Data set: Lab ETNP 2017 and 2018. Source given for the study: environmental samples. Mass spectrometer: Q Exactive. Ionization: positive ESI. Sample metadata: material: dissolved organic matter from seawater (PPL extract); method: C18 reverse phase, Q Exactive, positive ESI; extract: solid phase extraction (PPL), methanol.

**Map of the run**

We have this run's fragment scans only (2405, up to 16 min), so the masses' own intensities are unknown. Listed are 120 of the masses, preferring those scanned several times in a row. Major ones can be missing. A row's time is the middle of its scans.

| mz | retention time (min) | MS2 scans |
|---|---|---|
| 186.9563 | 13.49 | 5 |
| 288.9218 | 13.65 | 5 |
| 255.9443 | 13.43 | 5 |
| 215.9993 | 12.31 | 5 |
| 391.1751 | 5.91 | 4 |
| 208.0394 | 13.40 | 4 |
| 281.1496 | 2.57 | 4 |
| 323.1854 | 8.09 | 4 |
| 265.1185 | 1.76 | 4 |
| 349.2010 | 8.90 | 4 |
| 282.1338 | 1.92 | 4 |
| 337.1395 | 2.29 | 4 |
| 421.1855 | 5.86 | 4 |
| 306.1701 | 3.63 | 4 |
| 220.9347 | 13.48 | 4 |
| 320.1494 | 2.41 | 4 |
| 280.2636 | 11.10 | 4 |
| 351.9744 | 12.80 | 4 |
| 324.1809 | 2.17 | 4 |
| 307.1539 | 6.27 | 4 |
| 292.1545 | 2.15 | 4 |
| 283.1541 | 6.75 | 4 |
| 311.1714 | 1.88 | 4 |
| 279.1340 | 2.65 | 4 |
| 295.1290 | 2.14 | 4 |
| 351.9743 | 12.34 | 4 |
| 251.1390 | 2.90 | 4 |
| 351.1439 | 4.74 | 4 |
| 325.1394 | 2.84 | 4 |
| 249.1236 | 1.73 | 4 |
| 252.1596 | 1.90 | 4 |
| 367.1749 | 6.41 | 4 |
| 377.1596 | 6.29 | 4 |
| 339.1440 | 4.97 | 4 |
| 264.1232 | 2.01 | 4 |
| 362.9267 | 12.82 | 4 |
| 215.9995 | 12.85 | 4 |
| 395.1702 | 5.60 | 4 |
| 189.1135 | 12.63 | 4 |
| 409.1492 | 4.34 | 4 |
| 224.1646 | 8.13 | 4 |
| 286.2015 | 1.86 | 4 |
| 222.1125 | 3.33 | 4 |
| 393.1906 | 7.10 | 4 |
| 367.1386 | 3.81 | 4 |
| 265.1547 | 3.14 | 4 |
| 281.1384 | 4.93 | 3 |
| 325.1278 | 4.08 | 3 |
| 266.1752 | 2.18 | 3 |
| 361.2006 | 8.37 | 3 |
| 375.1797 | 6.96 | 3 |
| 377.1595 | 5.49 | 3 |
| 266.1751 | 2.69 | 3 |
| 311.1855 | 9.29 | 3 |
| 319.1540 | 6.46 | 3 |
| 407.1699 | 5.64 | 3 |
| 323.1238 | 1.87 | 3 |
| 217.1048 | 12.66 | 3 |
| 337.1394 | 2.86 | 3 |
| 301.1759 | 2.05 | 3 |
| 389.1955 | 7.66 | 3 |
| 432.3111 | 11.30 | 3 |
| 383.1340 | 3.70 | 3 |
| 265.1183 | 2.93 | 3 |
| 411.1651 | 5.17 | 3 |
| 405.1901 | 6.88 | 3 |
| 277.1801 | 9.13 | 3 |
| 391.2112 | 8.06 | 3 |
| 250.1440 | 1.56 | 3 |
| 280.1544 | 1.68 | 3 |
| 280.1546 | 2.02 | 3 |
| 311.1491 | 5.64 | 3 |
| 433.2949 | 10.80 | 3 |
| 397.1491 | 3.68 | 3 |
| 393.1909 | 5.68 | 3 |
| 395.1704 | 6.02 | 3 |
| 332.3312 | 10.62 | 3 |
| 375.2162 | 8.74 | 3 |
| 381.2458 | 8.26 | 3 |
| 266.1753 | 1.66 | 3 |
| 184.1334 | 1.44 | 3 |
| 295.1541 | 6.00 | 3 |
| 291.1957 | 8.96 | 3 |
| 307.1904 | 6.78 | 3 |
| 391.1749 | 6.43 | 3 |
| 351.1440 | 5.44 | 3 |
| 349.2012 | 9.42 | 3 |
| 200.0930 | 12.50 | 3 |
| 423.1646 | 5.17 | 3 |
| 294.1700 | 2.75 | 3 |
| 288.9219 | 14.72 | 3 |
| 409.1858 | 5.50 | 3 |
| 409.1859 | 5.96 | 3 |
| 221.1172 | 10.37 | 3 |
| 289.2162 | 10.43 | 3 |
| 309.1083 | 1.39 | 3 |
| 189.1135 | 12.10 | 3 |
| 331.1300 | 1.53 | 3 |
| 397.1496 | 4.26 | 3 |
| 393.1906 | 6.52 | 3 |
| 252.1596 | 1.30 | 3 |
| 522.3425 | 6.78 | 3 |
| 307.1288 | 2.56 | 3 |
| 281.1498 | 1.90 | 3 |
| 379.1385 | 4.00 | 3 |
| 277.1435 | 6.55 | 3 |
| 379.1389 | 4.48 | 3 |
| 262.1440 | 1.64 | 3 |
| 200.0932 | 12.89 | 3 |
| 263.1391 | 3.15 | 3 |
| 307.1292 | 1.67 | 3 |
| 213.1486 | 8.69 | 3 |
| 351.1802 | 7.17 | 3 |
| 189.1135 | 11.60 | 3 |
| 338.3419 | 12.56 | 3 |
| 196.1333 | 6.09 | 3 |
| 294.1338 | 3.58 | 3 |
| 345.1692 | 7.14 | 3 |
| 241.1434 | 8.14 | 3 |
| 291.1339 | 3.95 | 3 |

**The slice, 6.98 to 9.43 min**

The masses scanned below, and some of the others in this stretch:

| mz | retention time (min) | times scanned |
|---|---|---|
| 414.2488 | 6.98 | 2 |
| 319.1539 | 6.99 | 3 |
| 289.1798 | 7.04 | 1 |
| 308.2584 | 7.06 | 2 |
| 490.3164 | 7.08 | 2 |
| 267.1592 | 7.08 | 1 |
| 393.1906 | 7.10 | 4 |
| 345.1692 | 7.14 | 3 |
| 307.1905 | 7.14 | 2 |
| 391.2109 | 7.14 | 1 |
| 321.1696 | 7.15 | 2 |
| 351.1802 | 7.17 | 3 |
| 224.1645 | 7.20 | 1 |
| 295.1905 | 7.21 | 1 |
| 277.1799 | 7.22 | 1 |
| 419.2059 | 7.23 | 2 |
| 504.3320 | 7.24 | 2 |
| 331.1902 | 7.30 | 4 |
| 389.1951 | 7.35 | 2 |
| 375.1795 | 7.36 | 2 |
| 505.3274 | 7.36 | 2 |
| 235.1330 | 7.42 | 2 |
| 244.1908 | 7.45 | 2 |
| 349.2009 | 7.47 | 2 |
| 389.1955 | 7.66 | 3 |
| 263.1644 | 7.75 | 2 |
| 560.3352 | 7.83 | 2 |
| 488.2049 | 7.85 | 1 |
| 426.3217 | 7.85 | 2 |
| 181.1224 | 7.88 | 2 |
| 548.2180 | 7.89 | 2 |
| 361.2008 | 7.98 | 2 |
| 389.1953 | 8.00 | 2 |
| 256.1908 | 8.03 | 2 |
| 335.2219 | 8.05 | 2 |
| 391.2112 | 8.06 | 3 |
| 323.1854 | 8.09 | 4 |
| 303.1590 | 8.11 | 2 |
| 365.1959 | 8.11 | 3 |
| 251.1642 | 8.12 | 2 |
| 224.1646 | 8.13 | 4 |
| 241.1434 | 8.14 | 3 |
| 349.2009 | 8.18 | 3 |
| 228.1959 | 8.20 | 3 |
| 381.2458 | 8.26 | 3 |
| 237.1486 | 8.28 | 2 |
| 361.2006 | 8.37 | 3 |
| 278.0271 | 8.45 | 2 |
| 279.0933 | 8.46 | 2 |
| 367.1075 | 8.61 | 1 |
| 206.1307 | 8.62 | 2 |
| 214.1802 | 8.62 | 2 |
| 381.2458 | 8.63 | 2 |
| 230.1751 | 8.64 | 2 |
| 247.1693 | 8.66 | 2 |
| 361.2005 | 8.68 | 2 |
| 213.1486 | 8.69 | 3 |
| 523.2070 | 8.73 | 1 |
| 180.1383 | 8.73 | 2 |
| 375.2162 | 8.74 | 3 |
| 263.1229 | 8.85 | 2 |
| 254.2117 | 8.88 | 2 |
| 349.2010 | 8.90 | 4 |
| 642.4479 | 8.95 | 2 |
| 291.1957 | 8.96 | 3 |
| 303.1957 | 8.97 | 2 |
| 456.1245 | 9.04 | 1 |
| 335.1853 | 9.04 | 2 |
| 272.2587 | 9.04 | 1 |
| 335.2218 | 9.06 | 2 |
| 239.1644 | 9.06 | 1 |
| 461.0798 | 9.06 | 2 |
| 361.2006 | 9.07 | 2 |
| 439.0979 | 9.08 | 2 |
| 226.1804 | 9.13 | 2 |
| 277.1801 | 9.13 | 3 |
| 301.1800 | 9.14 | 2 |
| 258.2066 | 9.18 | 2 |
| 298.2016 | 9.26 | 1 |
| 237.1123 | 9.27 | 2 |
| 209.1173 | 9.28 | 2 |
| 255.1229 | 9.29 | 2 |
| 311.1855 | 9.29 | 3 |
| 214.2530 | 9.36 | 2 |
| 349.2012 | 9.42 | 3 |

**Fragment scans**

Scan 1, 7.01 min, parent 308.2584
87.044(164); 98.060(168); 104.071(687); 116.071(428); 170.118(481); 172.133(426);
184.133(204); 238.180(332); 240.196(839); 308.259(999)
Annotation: Composition C19H34NO2+; not identified further.
Peak formulas, by exact mass: 87.044 C4H7O2+; 98.060 C5H8NO+; 104.071 C4H10NO2+; 116.071 C5H10NO2+ loss of C14H24; 170.118 C9H16NO2+ loss of C10H18; 172.133 C9H18NO2+ loss of C10H16; 184.133 C10H18NO2+ loss of C9H16; 238.180 C14H24NO2+ loss of C5H10; 240.196 C14H26NO2+ loss of C5H8; 308.259 C19H34NO2+ (precursor)

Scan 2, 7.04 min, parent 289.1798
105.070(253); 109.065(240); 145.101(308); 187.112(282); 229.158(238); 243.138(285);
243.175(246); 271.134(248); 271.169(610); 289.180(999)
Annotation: Composition C18H25O3+; not identified further.
Peak formulas, by exact mass: 105.070 C8H9+ loss of C10H16O3; 109.065 C7H9O+ loss of C11H16O2; 187.112 C13H15O+ loss of C5H10O2; 229.158 C16H21O+ loss of C2H4O2; 243.138 C16H19O2+ loss of C2H6O; 243.175 C17H23O+ loss of CH2O2; 271.169 C18H23O2+ loss of H2O; 289.180 C18H25O3+ (precursor)

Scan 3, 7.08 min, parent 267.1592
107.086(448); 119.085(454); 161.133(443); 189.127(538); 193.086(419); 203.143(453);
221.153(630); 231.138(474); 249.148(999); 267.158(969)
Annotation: Composition C15H23O4+; not identified further.
Peak formulas, by exact mass: 107.086 C8H11+ loss of C7H12O4; 119.085 C9H11+ loss of C6H12O4; 161.133 C12H17+ loss of C3H6O4; 189.127 C13H17O+ loss of C2H6O3; 193.086 C11H13O3+ loss of C4H10O; 203.143 C14H19O+ loss of CH2O2 + H2O; 221.153 C14H21O2+ loss of CH2O2; 231.138 C15H19O2+ loss of 2 H2O; 249.148 C15H21O3+ loss of H2O; 267.158 C15H23O4+ (precursor)

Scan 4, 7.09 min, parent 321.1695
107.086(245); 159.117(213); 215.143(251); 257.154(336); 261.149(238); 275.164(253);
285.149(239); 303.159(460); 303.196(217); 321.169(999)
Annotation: Likely formula C18H24O5 ([M+H]+, ion C18H25O5+).
Peak formulas, by exact mass: 107.086 C8H11+; 159.117 C12H15+ loss of C6H10O5; 215.143 C15H19O+ loss of C3H6O4; 257.154 C17H21O2+ loss of CH2O2 + H2O; 261.149 C16H21O3+ loss of C2H4O2; 275.164 C17H23O3+ loss of CH2O2; 285.149 C18H21O3+ loss of 2 H2O; 303.159 C18H23O4+ loss of H2O; 321.169 C18H25O5+ (precursor)

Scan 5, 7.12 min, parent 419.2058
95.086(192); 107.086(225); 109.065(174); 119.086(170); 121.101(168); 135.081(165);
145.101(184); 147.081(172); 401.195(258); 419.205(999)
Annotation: Composition C23H31O7+; not identified further.
Peak formulas, by exact mass: 95.086 C7H11+; 107.086 C8H11+; 109.065 C7H9O+; 119.086 C9H11+; 135.081 C9H11O+; 147.081 C10H11O+; 401.195 C23H29O6+ loss of H2O; 419.205 C23H31O7+ (precursor)

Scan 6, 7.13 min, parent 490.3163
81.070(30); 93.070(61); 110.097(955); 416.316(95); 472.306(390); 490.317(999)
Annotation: Composition C28H44NO6+; not identified further.
Peak formulas, by exact mass: 93.070 C7H9+; 110.097 C7H12N+; 416.316 C26H42NO3+ loss of C2H2O3; 472.306 C28H42NO5+ loss of H2O; 490.317 C28H44NO6+ (precursor)

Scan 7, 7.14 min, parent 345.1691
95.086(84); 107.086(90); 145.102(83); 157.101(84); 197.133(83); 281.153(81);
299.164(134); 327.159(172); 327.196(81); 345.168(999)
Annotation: Composition C20H25O5+; not identified further.
Peak formulas, by exact mass: 95.086 C7H11+; 107.086 C8H11+; 157.101 C12H13+ loss of C8H12O5; 197.133 C15H17+ loss of C5H8O5; 281.153 C19H21O2+ loss of CH2O2 + H2O; 299.164 C19H23O3+ loss of CH2O2; 327.159 C20H23O4+ loss of H2O; 345.168 C20H25O5+ (precursor)

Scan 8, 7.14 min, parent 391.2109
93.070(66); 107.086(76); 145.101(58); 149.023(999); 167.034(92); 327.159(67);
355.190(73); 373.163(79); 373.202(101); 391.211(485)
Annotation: Ion formula probably C22H31O6+.
Peak formulas, by exact mass: 93.070 C7H9+; 107.086 C8H11+; 149.023 C8H5O3+; 167.034 C8H7O4+; 327.159 C20H23O4+; 355.190 C22H27O4+ loss of 2 H2O; 373.202 C22H29O5+ loss of H2O; 391.211 C22H31O6+ (precursor)

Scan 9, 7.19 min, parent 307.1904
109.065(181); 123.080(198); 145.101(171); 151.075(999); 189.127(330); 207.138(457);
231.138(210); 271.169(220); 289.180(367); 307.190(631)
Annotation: Composition C18H27O4+; not identified further.
Peak formulas, by exact mass: 109.065 C7H9O+ loss of C11H18O3; 123.080 C8H11O+ loss of C10H16O3; 151.075 C9H11O2+ loss of C9H16O2; 189.127 C13H17O+ loss of C5H10O3; 207.138 C13H19O2+ loss of C5H8O2; 231.138 C15H19O2+ loss of C3H8O2; 271.169 C18H23O2+ loss of 2 H2O; 289.180 C18H25O3+ loss of H2O; 307.190 C18H27O4+ (precursor)

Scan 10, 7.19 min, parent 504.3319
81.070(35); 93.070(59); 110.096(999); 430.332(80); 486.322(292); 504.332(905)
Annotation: Composition C29H46NO6+; not identified further.
Peak formulas, by exact mass: 93.070 C7H9+; 110.096 C7H12N+; 430.332 C27H44NO3+ loss of C2H2O3; 486.322 C29H44NO5+ loss of H2O; 504.332 C29H46NO6+ (precursor)

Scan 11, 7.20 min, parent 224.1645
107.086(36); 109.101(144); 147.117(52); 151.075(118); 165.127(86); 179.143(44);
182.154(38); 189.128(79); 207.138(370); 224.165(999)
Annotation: Composition C13H22NO2+; not identified further.
Peak formulas, by exact mass: 107.086 C8H11+ loss of C5H11NO2; 109.101 C8H13+ loss of C5H9NO2; 147.117 C11H15+ loss of C2H7NO2; 151.075 C9H11O2+ loss of C4H11N; 165.127 C11H17O+ loss of C2H5NO; 179.143 C12H19O+ loss of CH3NO; 182.154 C11H20NO+ loss of C2H2O; 189.128 C13H17O+ loss of H2O + NH3; 207.138 C13H19O2+ loss of NH3; 224.165 C13H22NO2+ (precursor)

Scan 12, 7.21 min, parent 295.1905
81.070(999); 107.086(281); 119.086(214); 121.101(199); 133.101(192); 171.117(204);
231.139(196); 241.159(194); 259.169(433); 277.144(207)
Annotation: Likely formula C17H26O4 ([M+H]+, ion C17H27O4+).
Peak formulas, by exact mass: 81.070 C6H9+; 107.086 C8H11+ loss of C9H16O4; 119.086 C9H11+ loss of C8H16O4; 231.139 C15H19O2+; 241.159 C17H21O+ loss of 3 H2O; 259.169 C17H23O2+ loss of 2 H2O

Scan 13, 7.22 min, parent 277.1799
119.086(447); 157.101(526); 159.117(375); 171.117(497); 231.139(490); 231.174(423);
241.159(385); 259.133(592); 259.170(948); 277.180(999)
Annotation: Comes out with scan 12, and the two masses fit one molecule, C17H26O4, as [M+H]+ there and [M+H-H2O]+ here. So this ion is probably C17H25O3+.
Peak formulas, by exact mass: 119.086 C9H11+ loss of C8H14O3; 157.101 C12H13+ loss of C5H12O3; 159.117 C12H15+ loss of C5H10O3; 171.117 C13H15+ loss of C4H10O3; 231.139 C15H19O2+ loss of C2H6O; 231.174 C16H23O+ loss of CH2O2; 241.159 C17H21O+ loss of 2 H2O; 259.170 C17H23O2+ loss of H2O; 277.180 C17H25O3+ (precursor)

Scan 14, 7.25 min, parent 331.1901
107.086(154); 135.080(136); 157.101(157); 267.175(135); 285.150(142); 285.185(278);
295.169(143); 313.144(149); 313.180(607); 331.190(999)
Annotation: Composition C20H27O4+; not identified further.
Peak formulas, by exact mass: 107.086 C8H11+; 135.080 C9H11O+ loss of C11H16O3; 157.101 C12H13+ loss of C8H14O4; 267.175 C19H23O+ loss of CH2O2 + H2O; 285.150 C18H21O3+ loss of C2H6O; 285.185 C19H25O2+ loss of CH2O2; 295.169 C20H23O2+ loss of 2 H2O; 313.180 C20H25O3+ loss of H2O; 331.190 C20H27O4+ (precursor)

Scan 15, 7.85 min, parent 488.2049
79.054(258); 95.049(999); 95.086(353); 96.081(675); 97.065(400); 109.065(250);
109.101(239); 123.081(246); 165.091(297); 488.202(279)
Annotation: Tentative formulas, best first: C22H35NO9P+ 0.75; C27H31NNaO6+ 0.19. The first would be C22H34NO9P as [M+H]+. Assuming C22H35NO9P+: assigned ions: 165.091 C10H13O2+, 123.081 C8H11O+, 109.101 C8H13+, 109.065 C7H9O+, 97.065 C6H9O+, 96.081 C6H10N+, 95.086 C7H11+, 95.049 C6H7O+, 79.054 C6H7+.

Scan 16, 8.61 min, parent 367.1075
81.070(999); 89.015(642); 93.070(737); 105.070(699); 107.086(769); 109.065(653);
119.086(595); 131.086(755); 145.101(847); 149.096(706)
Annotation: By mass alone: 149.096 C10H13O+, 131.086 C10H11+, 119.086 C9H11+, 109.065 C7H9O+, 107.086 C8H11+, 105.070 C8H9+, 93.070 C7H9+, 81.070 C6H9+. Tentative formulas, best first: C14H25O7P2+ 0.11.

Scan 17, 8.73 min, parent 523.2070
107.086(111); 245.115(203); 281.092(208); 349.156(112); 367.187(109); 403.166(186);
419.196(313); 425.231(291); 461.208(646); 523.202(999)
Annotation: Losses from the precursor: H3PO4 to 425.231. By mass alone: 107.086 C8H11+. Tentative formulas, best first: C25H37ClNaO8+ 0.14.

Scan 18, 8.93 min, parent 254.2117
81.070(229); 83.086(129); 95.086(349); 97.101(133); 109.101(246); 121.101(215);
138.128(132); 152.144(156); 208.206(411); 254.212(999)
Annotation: Composition C15H28NO2+; not identified further.
Peak formulas, by exact mass: 81.070 C6H9+ loss of C9H19NO2; 83.086 C6H11+ loss of C9H17NO2; 95.086 C7H11+ loss of C8H17NO2; 97.101 C7H13+ loss of C8H15NO2; 109.101 C8H13+ loss of C7H15NO2; 138.128 C9H16N+ loss of C6H12O2; 152.144 C10H18N+ loss of C5H10O2; 208.206 C14H26N+ loss of CH2O2; 254.212 C15H28NO2+ (precursor)

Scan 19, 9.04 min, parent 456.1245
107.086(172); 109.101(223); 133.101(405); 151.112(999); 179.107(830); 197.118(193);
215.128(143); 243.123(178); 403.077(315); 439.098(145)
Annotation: Losses from the precursor: NH3 to 439.098. Tentative formulas, best first: C18H22N3O11+ 0.89; C21H27ClNO6S+ 0.09. The first would be C18H21N3O11 as [M+H]+. Assuming C18H22N3O11+: fragment formulas: 439.098 C18H19N2O11+, 403.077 C18H15N2O9+, 243.123 C12H19O5+, 197.118 C11H17O3+, 179.107 C11H15O2+, 151.112 C10H15O+, 109.101 C8H13+, 107.086 C8H11+.

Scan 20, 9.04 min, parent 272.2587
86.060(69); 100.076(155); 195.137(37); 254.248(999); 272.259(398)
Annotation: Likely formula C16H33NO2 ([M+H]+, ion C16H34NO2+).
Candidates for C16H33NO2 [M+H]+, with the chance of each: CCCCCCCCCCCCN1CCOC(O)C1 (in silico): 0.11; none of these: 0.89
Peak formulas, by exact mass: 86.060 C4H8NO+ loss of C12H26O; 100.076 C5H10NO+ loss of C11H24O; 254.248 C16H32NO+ loss of H2O; 272.259 C16H34NO2+ (precursor)

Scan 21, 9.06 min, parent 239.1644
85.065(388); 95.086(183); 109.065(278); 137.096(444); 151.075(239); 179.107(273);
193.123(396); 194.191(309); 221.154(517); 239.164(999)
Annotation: Likely formula C14H22O3 ([M+H]+, ion C14H23O3+).
Peak formulas, by exact mass: 85.065 C5H9O+ loss of C9H14O2; 95.086 C7H11+ loss of C7H12O3; 109.065 C7H9O+ loss of C7H14O2; 137.096 C9H13O+ loss of C5H10O2; 151.075 C9H11O2+ loss of C5H12O; 179.107 C11H15O2+ loss of C3H8O; 193.123 C12H17O2+ loss of C2H6O; 221.154 C14H21O2+ loss of H2O; 239.164 C14H23O3+ (precursor)

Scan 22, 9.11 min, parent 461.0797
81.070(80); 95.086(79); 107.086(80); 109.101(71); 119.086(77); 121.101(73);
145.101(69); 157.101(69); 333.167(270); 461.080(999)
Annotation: By mass alone: 157.101 C12H13+, 119.086 C9H11+, 109.101 C8H13+, 107.086 C8H11+, 95.086 C7H11+, 81.070 C6H9+.

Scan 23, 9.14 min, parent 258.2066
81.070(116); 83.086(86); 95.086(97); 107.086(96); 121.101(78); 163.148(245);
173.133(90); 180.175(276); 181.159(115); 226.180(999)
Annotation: Likely formula C14H27NO3 ([M+H]+, ion C14H28NO3+). Likely class: Fatty Acyls.
Candidates for C14H27NO3 [M+H]+, with the chance of each: COC(=O)CCCCCCCCCCCC(N)=O (in silico): 0.09; 14-amino-14-oxotetradecanoic acid, NC(=O)CCCCCCCCCCCCC(=O)O (in silico): 0.03; none of these: 0.88
Peak formulas, by exact mass: 81.070 C6H9+ loss of C8H19NO3; 83.086 C6H11+ loss of C8H17NO3; 95.086 C7H11+ loss of C7H17NO3; 107.086 C8H11+; 163.148 C12H19+; 173.133 C13H17+; 180.175 C12H22N+ loss of C2H6O3; 181.159 C12H21O+ loss of C2H7NO2; 226.180 C13H24NO2+ loss of CH4O

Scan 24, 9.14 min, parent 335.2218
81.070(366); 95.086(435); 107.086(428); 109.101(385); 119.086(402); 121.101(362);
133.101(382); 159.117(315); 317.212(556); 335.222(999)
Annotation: Composition C20H31O4+; not identified further.
Peak formulas, by exact mass: 81.070 C6H9+; 95.086 C7H11+; 107.086 C8H11+; 109.101 C8H13+; 119.086 C9H11+; 159.117 C12H15+ loss of C8H16O4; 317.212 C20H29O3+ loss of H2O; 335.222 C20H31O4+ (precursor)

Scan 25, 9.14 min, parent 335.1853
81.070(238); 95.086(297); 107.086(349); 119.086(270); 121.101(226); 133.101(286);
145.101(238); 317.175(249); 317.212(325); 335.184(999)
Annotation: Composition C19H27O5+; not identified further.
Peak formulas, by exact mass: 81.070 C6H9+; 95.086 C7H11+; 107.086 C8H11+; 119.086 C9H11+; 317.175 C19H25O4+ loss of H2O; 335.184 C19H27O5+ (precursor)

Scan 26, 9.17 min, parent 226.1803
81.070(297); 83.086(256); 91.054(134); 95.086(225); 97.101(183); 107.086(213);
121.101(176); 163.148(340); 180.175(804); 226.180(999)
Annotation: Level 3: related to the [M+H-H2O]+ ion of Brassylic acid, O=C(O)CCCCCCCCCCCC(=O)O, with +HN -O (-0.9840 Da). That gives C13H24NO2+. Probably O replaced by NH (such as acid to amide); the site is not known. The link is tentative.
Peak formulas, by exact mass: 81.070 C6H9+ loss of C7H15NO2; 83.086 C6H11+ loss of C7H13NO2; 91.054 C7H7+; 95.086 C7H11+ loss of C6H13NO2; 97.101 C7H13+ loss of C6H11NO2; 107.086 C8H11+ loss of C5H13NO2; 163.148 C12H19+ loss of CH5NO2; 180.175 C12H22N+ loss of CH2O2; 226.180 C13H24NO2+ (precursor)

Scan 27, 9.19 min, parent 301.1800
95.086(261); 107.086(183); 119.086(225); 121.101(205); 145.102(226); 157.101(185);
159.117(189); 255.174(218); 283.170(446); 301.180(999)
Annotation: Composition C19H25O3+; not identified further.
Peak formulas, by exact mass: 95.086 C7H11+; 107.086 C8H11+ loss of C11H14O3; 119.086 C9H11+ loss of C10H14O3; 157.101 C12H13+ loss of C7H12O3; 159.117 C12H15+ loss of C7H10O3; 255.174 C18H23O+ loss of CH2O2; 283.170 C19H23O2+ loss of H2O; 301.180 C19H25O3+ (precursor)

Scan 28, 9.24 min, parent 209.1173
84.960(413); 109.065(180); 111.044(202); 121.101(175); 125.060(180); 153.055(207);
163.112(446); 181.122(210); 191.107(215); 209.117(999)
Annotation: Composition C12H17O3+; not identified further.
Peak formulas, by exact mass: 109.065 C7H9O+ loss of C5H8O2; 111.044 C6H7O2+ loss of C6H10O; 125.060 C7H9O2+ loss of C5H8O; 153.055 C8H9O3+ loss of C4H8; 163.112 C11H15O+ loss of CH2O2; 181.122 C11H17O2+ loss of CO; 191.107 C12H15O2+ loss of H2O; 209.117 C12H17O3+ (precursor)

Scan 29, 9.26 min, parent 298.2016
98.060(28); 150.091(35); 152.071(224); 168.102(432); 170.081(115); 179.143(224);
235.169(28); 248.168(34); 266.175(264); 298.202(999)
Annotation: Composition C16H28NO4+; not identified further.
Peak formulas, by exact mass: 98.060 C5H8NO+; 150.091 C9H12NO+ loss of C7H16O3; 152.071 C8H10NO2+ loss of C8H18O2; 168.102 C9H14NO2+ loss of C7H14O2; 170.081 C8H12NO3+ loss of C8H16O; 179.143 C12H19O+ loss of C4H9NO3; 235.169 C15H23O2+ loss of CH5NO2; 266.175 C15H24NO3+ loss of CH4O; 298.202 C16H28NO4+ (precursor)

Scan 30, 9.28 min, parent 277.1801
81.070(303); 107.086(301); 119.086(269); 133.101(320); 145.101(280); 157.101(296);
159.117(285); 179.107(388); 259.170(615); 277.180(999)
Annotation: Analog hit: Walleminone | C=C1CC(O)C(O)C(C)C(=O)CC2C1CC2(C)C | [M+H-H2O]+ | delta +42.0106 | +C2H2O. Ion formula C17H25O3+. The formula is firmer than the structure.
Peak formulas, by exact mass: 81.070 C6H9+ loss of C11H16O3; 107.086 C8H11+ loss of C9H14O3; 119.086 C9H11+ loss of C8H14O3; 157.101 C12H13+ loss of C5H12O3; 159.117 C12H15+ loss of C5H10O3; 179.107 C11H15O2+ loss of C6H10O; 259.170 C17H23O2+ loss of H2O; 277.180 C17H25O3+ (precursor)

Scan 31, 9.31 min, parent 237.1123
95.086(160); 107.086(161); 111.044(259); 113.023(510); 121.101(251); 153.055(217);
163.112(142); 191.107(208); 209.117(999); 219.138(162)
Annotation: Composition C13H17O4+; not identified further.
Peak formulas, by exact mass: 95.086 C7H11+ loss of C6H6O4; 107.086 C8H11+ loss of C5H6O4; 111.044 C6H7O2+ loss of C7H10O2; 113.023 C5H5O3+ loss of C8H12O; 153.055 C8H9O3+ loss of C5H8O; 163.112 C11H15O+ loss of C2H2O3; 191.107 C12H15O2+ loss of CH2O2; 209.117 C12H17O3+ loss of CO

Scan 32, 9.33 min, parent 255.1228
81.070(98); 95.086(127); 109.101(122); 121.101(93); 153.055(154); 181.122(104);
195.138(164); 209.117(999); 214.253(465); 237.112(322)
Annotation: Likely formula C13H18O5 ([M+H]+, ion C13H19O5+).
Peak formulas, by exact mass: 81.070 C6H9+ loss of C7H10O5; 95.086 C7H11+ loss of C6H8O5; 109.101 C8H13+ loss of C5H6O5; 153.055 C8H9O3+ loss of C5H10O2; 181.122 C11H17O2+ loss of C2H2O3; 209.117 C12H17O3+ loss of CH2O2; 237.112 C13H17O4+ loss of H2O

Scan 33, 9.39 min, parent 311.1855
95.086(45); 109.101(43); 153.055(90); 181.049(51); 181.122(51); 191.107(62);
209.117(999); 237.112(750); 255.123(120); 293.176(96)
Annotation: Ion formula probably C17H27O5+.
Peak formulas, by exact mass: 95.086 C7H11+; 109.101 C8H13+; 153.055 C8H9O3+ loss of C9H18O2; 181.049 C9H9O4+ loss of C8H18O; 181.122 C11H17O2+ loss of C6H10O3; 191.107 C12H15O2+ loss of C5H12O3; 209.117 C12H17O3+ loss of C5H10O2; 237.112 C13H17O4+ loss of C4H10O; 255.123 C13H19O5+ loss of C4H8

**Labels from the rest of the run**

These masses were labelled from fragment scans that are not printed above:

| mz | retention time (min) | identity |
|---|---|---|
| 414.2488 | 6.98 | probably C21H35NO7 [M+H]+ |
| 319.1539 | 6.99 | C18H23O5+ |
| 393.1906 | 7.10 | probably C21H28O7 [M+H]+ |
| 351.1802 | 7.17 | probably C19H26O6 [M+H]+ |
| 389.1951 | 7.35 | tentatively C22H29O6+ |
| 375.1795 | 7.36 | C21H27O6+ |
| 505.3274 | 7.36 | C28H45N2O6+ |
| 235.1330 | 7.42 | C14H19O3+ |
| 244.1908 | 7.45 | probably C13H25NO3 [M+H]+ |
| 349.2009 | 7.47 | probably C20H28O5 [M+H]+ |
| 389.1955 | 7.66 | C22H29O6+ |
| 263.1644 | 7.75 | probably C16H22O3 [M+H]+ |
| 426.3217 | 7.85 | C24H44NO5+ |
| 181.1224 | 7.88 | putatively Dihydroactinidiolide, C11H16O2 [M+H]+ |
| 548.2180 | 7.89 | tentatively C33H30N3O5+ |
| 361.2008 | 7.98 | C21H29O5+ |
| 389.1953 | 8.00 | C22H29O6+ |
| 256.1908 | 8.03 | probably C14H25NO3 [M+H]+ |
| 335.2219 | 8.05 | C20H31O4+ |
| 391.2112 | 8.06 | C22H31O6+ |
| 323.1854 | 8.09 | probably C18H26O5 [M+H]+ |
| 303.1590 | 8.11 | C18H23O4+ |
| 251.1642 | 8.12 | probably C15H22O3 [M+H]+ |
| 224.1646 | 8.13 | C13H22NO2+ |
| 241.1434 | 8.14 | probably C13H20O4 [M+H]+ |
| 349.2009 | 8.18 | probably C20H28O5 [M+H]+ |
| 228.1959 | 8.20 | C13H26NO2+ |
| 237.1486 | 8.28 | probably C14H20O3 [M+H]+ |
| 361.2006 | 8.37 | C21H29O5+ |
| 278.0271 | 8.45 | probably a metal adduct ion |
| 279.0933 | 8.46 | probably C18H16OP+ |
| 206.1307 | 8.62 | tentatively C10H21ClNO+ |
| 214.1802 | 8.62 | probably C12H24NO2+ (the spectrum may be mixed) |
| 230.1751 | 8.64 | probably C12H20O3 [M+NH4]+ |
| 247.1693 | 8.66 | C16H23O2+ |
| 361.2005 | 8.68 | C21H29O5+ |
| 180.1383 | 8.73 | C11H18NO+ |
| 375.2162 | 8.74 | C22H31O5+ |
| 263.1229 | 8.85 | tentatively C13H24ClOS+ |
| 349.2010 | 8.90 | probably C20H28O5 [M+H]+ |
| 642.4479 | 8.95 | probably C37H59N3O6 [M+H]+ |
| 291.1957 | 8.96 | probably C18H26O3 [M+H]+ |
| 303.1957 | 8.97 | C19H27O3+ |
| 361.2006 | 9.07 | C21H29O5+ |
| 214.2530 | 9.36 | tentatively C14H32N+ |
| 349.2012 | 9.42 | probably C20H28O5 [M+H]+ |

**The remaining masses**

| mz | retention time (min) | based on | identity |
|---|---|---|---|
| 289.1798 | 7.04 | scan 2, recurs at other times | C18H25O3+ (perhaps background, or a peak's tail) |
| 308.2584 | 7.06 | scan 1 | C19H34NO2+ |
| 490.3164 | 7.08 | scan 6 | C28H44NO6+ |
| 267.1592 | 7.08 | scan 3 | C15H23O4+ |
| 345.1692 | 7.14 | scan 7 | C20H25O5+ |
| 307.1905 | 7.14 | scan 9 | C18H27O4+ |
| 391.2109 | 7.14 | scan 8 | tentatively C22H31O6+ |
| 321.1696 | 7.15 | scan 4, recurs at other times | probably C18H24O5 [M+H]+ (perhaps background, or a peak's tail) |
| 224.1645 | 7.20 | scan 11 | C13H22NO2+ |
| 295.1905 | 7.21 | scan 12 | probably C17H26O4 [M+H]+ |
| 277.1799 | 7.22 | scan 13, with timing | probably [M+H-H2O]+ of the molecule that gives 295.1905 (C17H26O4) |
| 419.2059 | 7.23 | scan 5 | C23H31O7+ |
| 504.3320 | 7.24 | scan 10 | C29H46NO6+ |
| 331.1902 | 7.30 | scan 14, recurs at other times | C20H27O4+ (perhaps background, or a peak's tail) |
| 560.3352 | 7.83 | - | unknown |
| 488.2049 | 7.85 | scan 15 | unknown |
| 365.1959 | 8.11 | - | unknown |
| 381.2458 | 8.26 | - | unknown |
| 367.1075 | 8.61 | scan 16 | unknown |
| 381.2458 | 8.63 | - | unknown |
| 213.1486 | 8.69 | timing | probably [M+H]+ of the molecule that gives 230.1751 (C12H20O3) |
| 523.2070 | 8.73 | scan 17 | unknown |
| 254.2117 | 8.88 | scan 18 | C15H28NO2+ |
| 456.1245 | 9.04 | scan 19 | unknown |
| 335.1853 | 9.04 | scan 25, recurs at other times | C19H27O5+ (perhaps background, or a peak's tail) |
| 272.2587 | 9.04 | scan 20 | probably C16H33NO2 [M+H]+ |
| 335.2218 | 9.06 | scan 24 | C20H31O4+ |
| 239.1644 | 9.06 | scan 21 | probably C14H22O3 [M+H]+ |
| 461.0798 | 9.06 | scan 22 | unknown |
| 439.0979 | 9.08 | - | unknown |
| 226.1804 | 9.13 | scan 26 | C13H24NO2+ |
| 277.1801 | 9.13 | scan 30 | C17H25O3+ |
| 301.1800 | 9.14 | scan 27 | C19H25O3+ |
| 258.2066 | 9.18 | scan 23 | probably C14H27NO3 [M+H]+ |
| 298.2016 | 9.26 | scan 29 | C16H28NO4+ |
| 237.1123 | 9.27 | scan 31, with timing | probably [M+H-H2O]+ of the molecule that gives 255.1229 (C13H18O5) |
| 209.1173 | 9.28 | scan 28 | C12H17O3+ |
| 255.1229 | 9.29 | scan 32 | probably C13H18O5 [M+H]+ |
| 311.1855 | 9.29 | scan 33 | tentatively C17H27O5+ |

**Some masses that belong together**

- At 7.21 min, 2 masses probably come from one molecule, C17H26O4: 295.1905 [M+H]+ and 277.1799 [M+H-H2O]+.
- At 8.64 min, 2 masses probably come from one molecule, C12H20O3: 230.1751 [M+NH4]+ and 213.1486 [M+H]+.
- At 9.29 min, 2 masses probably come from one molecule, C13H18O5: 255.1229 [M+H]+ and 237.1123 [M+H-H2O]+.